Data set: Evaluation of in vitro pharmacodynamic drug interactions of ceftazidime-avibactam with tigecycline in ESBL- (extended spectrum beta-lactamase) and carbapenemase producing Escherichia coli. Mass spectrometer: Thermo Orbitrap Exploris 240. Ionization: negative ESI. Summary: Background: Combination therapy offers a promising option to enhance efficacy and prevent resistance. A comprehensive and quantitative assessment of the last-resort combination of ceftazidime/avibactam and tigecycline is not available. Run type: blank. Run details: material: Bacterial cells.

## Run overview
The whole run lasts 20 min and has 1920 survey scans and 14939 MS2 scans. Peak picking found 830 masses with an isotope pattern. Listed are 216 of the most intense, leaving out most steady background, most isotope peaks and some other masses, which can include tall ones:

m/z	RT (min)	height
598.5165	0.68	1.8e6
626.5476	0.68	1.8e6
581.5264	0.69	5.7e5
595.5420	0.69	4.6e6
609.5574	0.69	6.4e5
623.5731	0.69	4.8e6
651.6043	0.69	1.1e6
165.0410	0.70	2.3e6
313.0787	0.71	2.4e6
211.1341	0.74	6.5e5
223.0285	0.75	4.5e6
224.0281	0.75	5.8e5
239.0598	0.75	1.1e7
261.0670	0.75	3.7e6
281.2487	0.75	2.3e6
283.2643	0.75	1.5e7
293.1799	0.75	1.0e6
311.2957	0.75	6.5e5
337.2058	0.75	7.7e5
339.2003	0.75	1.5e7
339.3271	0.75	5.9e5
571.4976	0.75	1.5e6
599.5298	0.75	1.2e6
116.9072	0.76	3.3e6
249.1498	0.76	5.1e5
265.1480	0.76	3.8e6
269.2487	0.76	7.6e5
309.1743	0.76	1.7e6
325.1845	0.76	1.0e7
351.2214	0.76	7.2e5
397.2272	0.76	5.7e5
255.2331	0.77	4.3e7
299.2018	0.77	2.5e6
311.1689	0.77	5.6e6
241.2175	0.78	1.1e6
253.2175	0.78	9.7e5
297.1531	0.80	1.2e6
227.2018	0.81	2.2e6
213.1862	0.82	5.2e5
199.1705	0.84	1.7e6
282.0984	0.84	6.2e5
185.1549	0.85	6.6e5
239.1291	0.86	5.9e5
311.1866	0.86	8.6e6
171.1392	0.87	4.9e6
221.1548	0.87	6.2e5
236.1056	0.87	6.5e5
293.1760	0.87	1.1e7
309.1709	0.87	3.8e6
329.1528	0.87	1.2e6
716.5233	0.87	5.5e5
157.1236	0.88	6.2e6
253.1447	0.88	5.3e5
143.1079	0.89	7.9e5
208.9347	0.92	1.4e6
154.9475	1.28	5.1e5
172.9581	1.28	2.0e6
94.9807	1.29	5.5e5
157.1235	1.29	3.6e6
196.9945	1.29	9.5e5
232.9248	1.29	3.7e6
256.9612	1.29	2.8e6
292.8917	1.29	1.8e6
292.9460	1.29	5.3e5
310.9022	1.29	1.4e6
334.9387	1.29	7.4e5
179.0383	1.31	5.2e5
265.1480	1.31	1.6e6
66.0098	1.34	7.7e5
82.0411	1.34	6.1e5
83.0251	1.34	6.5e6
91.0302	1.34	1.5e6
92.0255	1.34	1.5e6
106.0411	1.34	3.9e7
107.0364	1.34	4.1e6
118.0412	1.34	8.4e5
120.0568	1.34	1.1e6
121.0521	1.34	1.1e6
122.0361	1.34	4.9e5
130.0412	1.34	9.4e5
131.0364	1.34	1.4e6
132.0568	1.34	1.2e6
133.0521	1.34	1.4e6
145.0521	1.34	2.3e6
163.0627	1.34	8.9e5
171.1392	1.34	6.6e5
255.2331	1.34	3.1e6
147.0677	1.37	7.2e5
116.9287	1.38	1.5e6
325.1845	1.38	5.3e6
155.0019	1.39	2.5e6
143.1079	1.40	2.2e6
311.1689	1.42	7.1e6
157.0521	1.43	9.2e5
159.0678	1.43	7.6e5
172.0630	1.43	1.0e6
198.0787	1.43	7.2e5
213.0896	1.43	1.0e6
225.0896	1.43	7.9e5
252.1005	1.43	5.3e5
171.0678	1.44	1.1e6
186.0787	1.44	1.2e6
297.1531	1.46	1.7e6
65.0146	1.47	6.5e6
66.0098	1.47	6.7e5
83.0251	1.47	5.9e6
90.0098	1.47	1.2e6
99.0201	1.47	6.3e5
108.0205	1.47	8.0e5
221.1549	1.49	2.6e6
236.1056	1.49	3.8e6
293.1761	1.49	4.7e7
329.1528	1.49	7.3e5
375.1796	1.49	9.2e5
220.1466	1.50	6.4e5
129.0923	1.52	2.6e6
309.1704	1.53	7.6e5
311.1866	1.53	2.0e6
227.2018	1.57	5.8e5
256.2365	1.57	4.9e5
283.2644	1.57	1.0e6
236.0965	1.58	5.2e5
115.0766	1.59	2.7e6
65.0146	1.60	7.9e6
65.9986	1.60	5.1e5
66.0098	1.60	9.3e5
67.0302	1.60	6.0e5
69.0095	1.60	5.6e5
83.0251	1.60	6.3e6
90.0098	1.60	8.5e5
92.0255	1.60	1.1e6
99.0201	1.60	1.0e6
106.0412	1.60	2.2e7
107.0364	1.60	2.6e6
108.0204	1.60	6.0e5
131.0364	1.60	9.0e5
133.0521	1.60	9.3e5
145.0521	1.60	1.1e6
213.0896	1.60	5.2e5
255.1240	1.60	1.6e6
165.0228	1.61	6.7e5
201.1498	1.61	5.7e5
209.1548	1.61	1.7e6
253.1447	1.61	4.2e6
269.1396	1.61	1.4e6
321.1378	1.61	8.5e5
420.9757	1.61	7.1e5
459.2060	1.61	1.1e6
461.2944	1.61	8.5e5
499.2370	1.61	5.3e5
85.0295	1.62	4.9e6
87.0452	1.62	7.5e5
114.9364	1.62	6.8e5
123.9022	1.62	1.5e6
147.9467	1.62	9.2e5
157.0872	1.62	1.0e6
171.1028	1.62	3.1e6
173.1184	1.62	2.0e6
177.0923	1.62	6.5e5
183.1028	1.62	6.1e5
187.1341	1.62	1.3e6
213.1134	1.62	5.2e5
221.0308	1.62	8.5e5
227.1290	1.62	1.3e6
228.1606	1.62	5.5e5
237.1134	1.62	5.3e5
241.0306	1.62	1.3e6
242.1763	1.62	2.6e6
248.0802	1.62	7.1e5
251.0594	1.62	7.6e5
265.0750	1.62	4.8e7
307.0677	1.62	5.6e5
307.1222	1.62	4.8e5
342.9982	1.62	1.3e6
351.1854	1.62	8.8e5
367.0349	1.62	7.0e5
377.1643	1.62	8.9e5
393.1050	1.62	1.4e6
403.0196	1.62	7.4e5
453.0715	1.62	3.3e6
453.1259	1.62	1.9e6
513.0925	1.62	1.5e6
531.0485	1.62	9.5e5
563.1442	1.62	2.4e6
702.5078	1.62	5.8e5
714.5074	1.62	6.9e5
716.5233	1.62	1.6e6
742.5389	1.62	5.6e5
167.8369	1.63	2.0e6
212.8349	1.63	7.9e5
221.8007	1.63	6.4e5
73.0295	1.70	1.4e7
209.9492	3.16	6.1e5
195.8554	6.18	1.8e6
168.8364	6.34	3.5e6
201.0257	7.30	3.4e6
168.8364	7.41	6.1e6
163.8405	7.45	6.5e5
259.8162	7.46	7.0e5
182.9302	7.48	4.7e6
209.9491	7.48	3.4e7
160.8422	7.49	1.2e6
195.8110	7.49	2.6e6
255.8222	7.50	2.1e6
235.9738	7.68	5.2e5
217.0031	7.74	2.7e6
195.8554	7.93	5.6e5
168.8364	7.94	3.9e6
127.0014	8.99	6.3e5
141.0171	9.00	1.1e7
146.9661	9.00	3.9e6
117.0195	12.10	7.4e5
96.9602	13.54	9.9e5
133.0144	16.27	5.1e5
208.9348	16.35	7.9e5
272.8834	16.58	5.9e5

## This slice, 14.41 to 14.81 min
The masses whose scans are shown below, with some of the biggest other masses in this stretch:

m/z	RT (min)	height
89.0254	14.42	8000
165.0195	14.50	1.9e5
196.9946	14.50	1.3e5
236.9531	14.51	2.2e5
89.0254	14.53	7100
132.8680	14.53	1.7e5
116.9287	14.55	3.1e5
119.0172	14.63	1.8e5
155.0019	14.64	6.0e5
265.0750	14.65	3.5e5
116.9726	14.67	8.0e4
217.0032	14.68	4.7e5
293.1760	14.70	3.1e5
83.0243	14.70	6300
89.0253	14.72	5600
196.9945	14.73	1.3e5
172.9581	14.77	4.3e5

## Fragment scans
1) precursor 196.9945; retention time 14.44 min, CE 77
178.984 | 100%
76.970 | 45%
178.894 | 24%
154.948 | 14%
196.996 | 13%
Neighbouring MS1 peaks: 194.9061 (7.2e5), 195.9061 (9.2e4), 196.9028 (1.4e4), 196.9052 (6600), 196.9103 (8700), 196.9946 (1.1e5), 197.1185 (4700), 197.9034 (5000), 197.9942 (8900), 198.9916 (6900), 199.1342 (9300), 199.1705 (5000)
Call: Likely inorganic or metal-containing ion. Confidence 0.80.

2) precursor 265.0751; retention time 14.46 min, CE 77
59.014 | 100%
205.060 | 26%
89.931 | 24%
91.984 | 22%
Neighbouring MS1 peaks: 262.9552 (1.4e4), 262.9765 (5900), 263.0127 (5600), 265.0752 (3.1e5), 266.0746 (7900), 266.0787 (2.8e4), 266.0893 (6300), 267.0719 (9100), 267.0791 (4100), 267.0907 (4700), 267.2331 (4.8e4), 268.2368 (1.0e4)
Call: Ion formula probably C10H17O6S-. A better scan would help confirm this. Confidence 0.83.
Annotated peaks: 59.014 C2H3O2-

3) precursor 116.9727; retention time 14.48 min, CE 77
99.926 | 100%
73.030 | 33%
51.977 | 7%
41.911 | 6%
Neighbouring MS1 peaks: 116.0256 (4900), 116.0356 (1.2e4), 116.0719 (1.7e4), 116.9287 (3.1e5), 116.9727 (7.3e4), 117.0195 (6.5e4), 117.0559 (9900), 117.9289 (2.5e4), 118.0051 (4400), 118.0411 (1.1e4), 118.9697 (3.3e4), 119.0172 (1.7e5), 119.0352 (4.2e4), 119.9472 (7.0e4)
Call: Likely inorganic or metal-containing ion. Confidence 0.65. The spectrum may be mixed.

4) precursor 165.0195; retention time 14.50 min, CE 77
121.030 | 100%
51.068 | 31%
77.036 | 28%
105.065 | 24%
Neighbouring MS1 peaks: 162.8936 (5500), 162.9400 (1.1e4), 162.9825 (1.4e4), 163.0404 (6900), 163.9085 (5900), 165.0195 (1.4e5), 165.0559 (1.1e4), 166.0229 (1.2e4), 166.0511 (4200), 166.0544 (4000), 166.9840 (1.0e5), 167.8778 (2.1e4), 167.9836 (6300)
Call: Ion formula probably C8H5O4-. Confidence 0.68.
Chance of each structure for C8H6O4 [M-H]-: Terephthalic acid, O=C(O)c1ccc(C(=O)O)cc1 32%; none of these 68%
Annotated peaks: 121.030 C7H5O2- (loss of CO2)

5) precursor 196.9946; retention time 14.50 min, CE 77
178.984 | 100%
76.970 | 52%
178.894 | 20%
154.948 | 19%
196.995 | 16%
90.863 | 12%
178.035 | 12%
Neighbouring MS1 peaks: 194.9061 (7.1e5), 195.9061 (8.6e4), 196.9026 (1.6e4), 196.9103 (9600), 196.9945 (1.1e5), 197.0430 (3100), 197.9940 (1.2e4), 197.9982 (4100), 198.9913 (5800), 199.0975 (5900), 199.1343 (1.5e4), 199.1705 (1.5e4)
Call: Likely inorganic or metal-containing ion. Confidence 0.80.

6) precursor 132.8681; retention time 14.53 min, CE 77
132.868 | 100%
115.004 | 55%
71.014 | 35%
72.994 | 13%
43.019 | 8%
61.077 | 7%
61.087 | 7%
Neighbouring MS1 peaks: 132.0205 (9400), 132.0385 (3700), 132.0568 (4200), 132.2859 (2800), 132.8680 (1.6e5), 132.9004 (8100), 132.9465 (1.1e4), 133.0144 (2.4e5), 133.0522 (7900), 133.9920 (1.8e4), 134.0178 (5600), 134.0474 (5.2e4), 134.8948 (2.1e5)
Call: No formula scored well. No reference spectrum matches. The spectrum may be mixed.

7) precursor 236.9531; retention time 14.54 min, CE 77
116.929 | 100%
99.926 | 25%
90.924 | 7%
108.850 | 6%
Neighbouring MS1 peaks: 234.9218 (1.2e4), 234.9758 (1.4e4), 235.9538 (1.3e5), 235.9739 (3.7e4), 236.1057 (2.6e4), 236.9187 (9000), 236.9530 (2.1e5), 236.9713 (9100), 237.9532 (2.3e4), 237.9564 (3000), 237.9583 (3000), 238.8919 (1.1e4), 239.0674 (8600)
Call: Likely inorganic or metal-containing ion. Confidence 0.65.

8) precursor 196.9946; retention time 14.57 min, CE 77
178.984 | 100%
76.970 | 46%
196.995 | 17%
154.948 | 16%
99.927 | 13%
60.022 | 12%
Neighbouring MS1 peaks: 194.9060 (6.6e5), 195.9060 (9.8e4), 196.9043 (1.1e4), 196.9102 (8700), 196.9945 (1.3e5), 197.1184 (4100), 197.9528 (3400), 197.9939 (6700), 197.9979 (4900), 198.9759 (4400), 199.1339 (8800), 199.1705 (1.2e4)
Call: Likely inorganic or metal-containing ion. A better scan would help confirm this. Confidence 0.78.

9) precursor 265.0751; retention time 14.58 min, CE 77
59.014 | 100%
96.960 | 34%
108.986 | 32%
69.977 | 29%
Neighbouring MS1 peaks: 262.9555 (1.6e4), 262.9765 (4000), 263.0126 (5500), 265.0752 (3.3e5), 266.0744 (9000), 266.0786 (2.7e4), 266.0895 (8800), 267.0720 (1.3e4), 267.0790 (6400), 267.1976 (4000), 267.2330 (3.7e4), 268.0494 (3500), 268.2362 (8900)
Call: Ion formula probably C10H17O6S-. Confidence 0.57.
Annotated peaks: 59.014 C2H3O2-; 96.960 HO4S-

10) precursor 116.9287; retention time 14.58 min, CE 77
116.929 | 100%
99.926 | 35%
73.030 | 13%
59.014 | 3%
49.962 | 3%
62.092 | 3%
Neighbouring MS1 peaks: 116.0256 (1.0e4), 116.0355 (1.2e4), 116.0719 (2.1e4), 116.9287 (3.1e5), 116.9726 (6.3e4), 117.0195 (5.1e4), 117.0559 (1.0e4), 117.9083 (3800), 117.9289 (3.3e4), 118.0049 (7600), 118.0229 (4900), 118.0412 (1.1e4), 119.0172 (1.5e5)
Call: No formula scored well. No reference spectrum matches.

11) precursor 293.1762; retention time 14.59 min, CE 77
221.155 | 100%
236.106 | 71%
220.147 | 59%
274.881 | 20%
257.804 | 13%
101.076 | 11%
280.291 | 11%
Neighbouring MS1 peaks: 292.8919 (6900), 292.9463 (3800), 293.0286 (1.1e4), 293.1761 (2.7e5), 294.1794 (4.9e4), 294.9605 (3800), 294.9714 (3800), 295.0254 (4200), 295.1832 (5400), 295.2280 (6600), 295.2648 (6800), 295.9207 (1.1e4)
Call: Ranked ion formulas (unconfirmed): C17H25O4-, score 0.60. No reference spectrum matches.

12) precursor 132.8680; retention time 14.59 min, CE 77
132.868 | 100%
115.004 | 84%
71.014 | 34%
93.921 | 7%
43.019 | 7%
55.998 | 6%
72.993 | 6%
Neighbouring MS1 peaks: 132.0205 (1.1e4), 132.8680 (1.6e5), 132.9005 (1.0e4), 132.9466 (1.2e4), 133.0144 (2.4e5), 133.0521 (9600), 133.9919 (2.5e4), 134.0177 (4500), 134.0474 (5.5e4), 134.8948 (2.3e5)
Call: No formula scored well. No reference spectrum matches. The spectrum may be mixed.

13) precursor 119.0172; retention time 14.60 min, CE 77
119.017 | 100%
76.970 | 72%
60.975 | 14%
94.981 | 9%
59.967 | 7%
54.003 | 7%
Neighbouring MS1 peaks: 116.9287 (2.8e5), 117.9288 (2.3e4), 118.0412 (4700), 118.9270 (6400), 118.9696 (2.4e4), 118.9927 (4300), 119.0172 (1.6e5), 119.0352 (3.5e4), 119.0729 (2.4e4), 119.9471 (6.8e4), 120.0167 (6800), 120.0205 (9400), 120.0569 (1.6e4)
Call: Likely inorganic or metal-containing ion. Confidence 0.80.

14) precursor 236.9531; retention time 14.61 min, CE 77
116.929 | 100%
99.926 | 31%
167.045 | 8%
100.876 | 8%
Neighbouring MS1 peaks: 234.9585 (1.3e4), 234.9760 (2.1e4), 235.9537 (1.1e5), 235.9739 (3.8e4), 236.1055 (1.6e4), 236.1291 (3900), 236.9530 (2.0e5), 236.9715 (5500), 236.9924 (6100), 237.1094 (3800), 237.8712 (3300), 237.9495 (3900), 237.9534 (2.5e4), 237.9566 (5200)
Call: Likely inorganic or metal-containing ion. A better scan would help confirm this. Confidence 0.78.

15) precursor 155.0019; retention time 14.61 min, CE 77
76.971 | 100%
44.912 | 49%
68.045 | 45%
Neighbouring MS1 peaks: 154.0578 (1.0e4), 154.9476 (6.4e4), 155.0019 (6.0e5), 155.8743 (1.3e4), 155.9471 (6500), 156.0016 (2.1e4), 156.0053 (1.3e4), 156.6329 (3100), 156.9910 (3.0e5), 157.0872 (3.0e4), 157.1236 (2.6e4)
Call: Ion formula probably C3H7O5S-. Confidence 0.83.
Chance of each structure for C3H8O5S [M-H]-: methyl 2,2-dihydroxyethanesulfonate, COS(=O)(=O)CC(O)O 9%; 2-hydroxypropan-2-yl hydrogen sulfate, CC(C)(O)OS(=O)(=O)O 4%; none of these 87%
Annotated peaks: 76.971 CHO2S- (loss of C2H6O3)

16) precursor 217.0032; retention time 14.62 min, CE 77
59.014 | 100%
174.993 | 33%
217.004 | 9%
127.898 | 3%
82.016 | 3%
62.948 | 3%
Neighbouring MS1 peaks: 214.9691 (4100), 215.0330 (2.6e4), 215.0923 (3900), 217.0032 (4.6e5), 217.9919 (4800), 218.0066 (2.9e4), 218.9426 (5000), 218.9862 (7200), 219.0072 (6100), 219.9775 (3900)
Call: Precursor loses C2H2O to 174.993. Ranked ion formulas (unconfirmed): C4H11O6P2-, score 0.61; C5H5N4O4S-, score 0.16. If right, neutral C4H12O6P2, [M-H]-. If C4H11O6P2-: assigned ions: 174.993 C2H9O5P2-, 59.014 C2H3O2-. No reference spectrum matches.

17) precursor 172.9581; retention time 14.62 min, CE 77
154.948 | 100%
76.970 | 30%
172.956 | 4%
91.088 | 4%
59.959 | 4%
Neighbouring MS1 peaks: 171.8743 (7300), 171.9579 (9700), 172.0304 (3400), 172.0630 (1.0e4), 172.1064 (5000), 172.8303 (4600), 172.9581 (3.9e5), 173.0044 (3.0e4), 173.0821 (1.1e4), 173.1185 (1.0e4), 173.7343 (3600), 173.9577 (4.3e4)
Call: Ion formula C2H5O5S2-; adduct and structure open. A better scan would help confirm this. Confidence 0.92.
Annotated peaks: 76.970 CHO2S- (loss of CH4O3S); 154.948 C2H3O4S2- (loss of H2O)

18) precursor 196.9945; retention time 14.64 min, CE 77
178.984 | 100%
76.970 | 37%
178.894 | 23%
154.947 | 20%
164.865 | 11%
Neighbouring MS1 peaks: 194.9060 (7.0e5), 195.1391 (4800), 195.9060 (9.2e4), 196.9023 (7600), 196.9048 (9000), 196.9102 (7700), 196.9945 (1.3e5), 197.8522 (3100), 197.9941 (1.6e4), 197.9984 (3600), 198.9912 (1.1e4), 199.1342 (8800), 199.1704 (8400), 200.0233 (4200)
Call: Likely inorganic or metal-containing ion. Confidence 0.80.

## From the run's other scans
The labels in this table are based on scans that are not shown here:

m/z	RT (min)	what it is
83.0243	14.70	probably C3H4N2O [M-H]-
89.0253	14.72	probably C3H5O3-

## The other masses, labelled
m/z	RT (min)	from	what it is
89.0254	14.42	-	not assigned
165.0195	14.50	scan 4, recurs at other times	tentatively C8H5O4- (perhaps background, or a peak's tail)
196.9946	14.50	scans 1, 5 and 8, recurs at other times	probably an inorganic or metal-containing ion (perhaps background, or a peak's tail)
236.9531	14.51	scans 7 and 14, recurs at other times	probably an inorganic or metal-containing ion (perhaps background, or a peak's tail)
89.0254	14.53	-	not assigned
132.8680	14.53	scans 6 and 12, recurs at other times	not assigned (perhaps background, or a peak's tail)
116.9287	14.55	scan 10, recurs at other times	not assigned (perhaps background, or a peak's tail)
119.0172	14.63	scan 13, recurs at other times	probably an inorganic or metal-containing ion (perhaps background, or a peak's tail)
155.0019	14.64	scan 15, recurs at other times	tentatively C3H7O5S- (perhaps background, or a peak's tail)
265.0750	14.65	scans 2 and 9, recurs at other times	tentatively C10H17O6S- (perhaps background, or a peak's tail)
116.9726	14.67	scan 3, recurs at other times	probably an inorganic or metal-containing ion (perhaps background, or a peak's tail)
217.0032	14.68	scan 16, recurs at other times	not assigned (perhaps background, or a peak's tail)
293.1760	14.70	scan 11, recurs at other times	not assigned (perhaps background, or a peak's tail)
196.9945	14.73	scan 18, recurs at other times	probably an inorganic or metal-containing ion (perhaps background, or a peak's tail)
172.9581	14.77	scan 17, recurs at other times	probably C2H5O5S2- (perhaps background, or a peak's tail)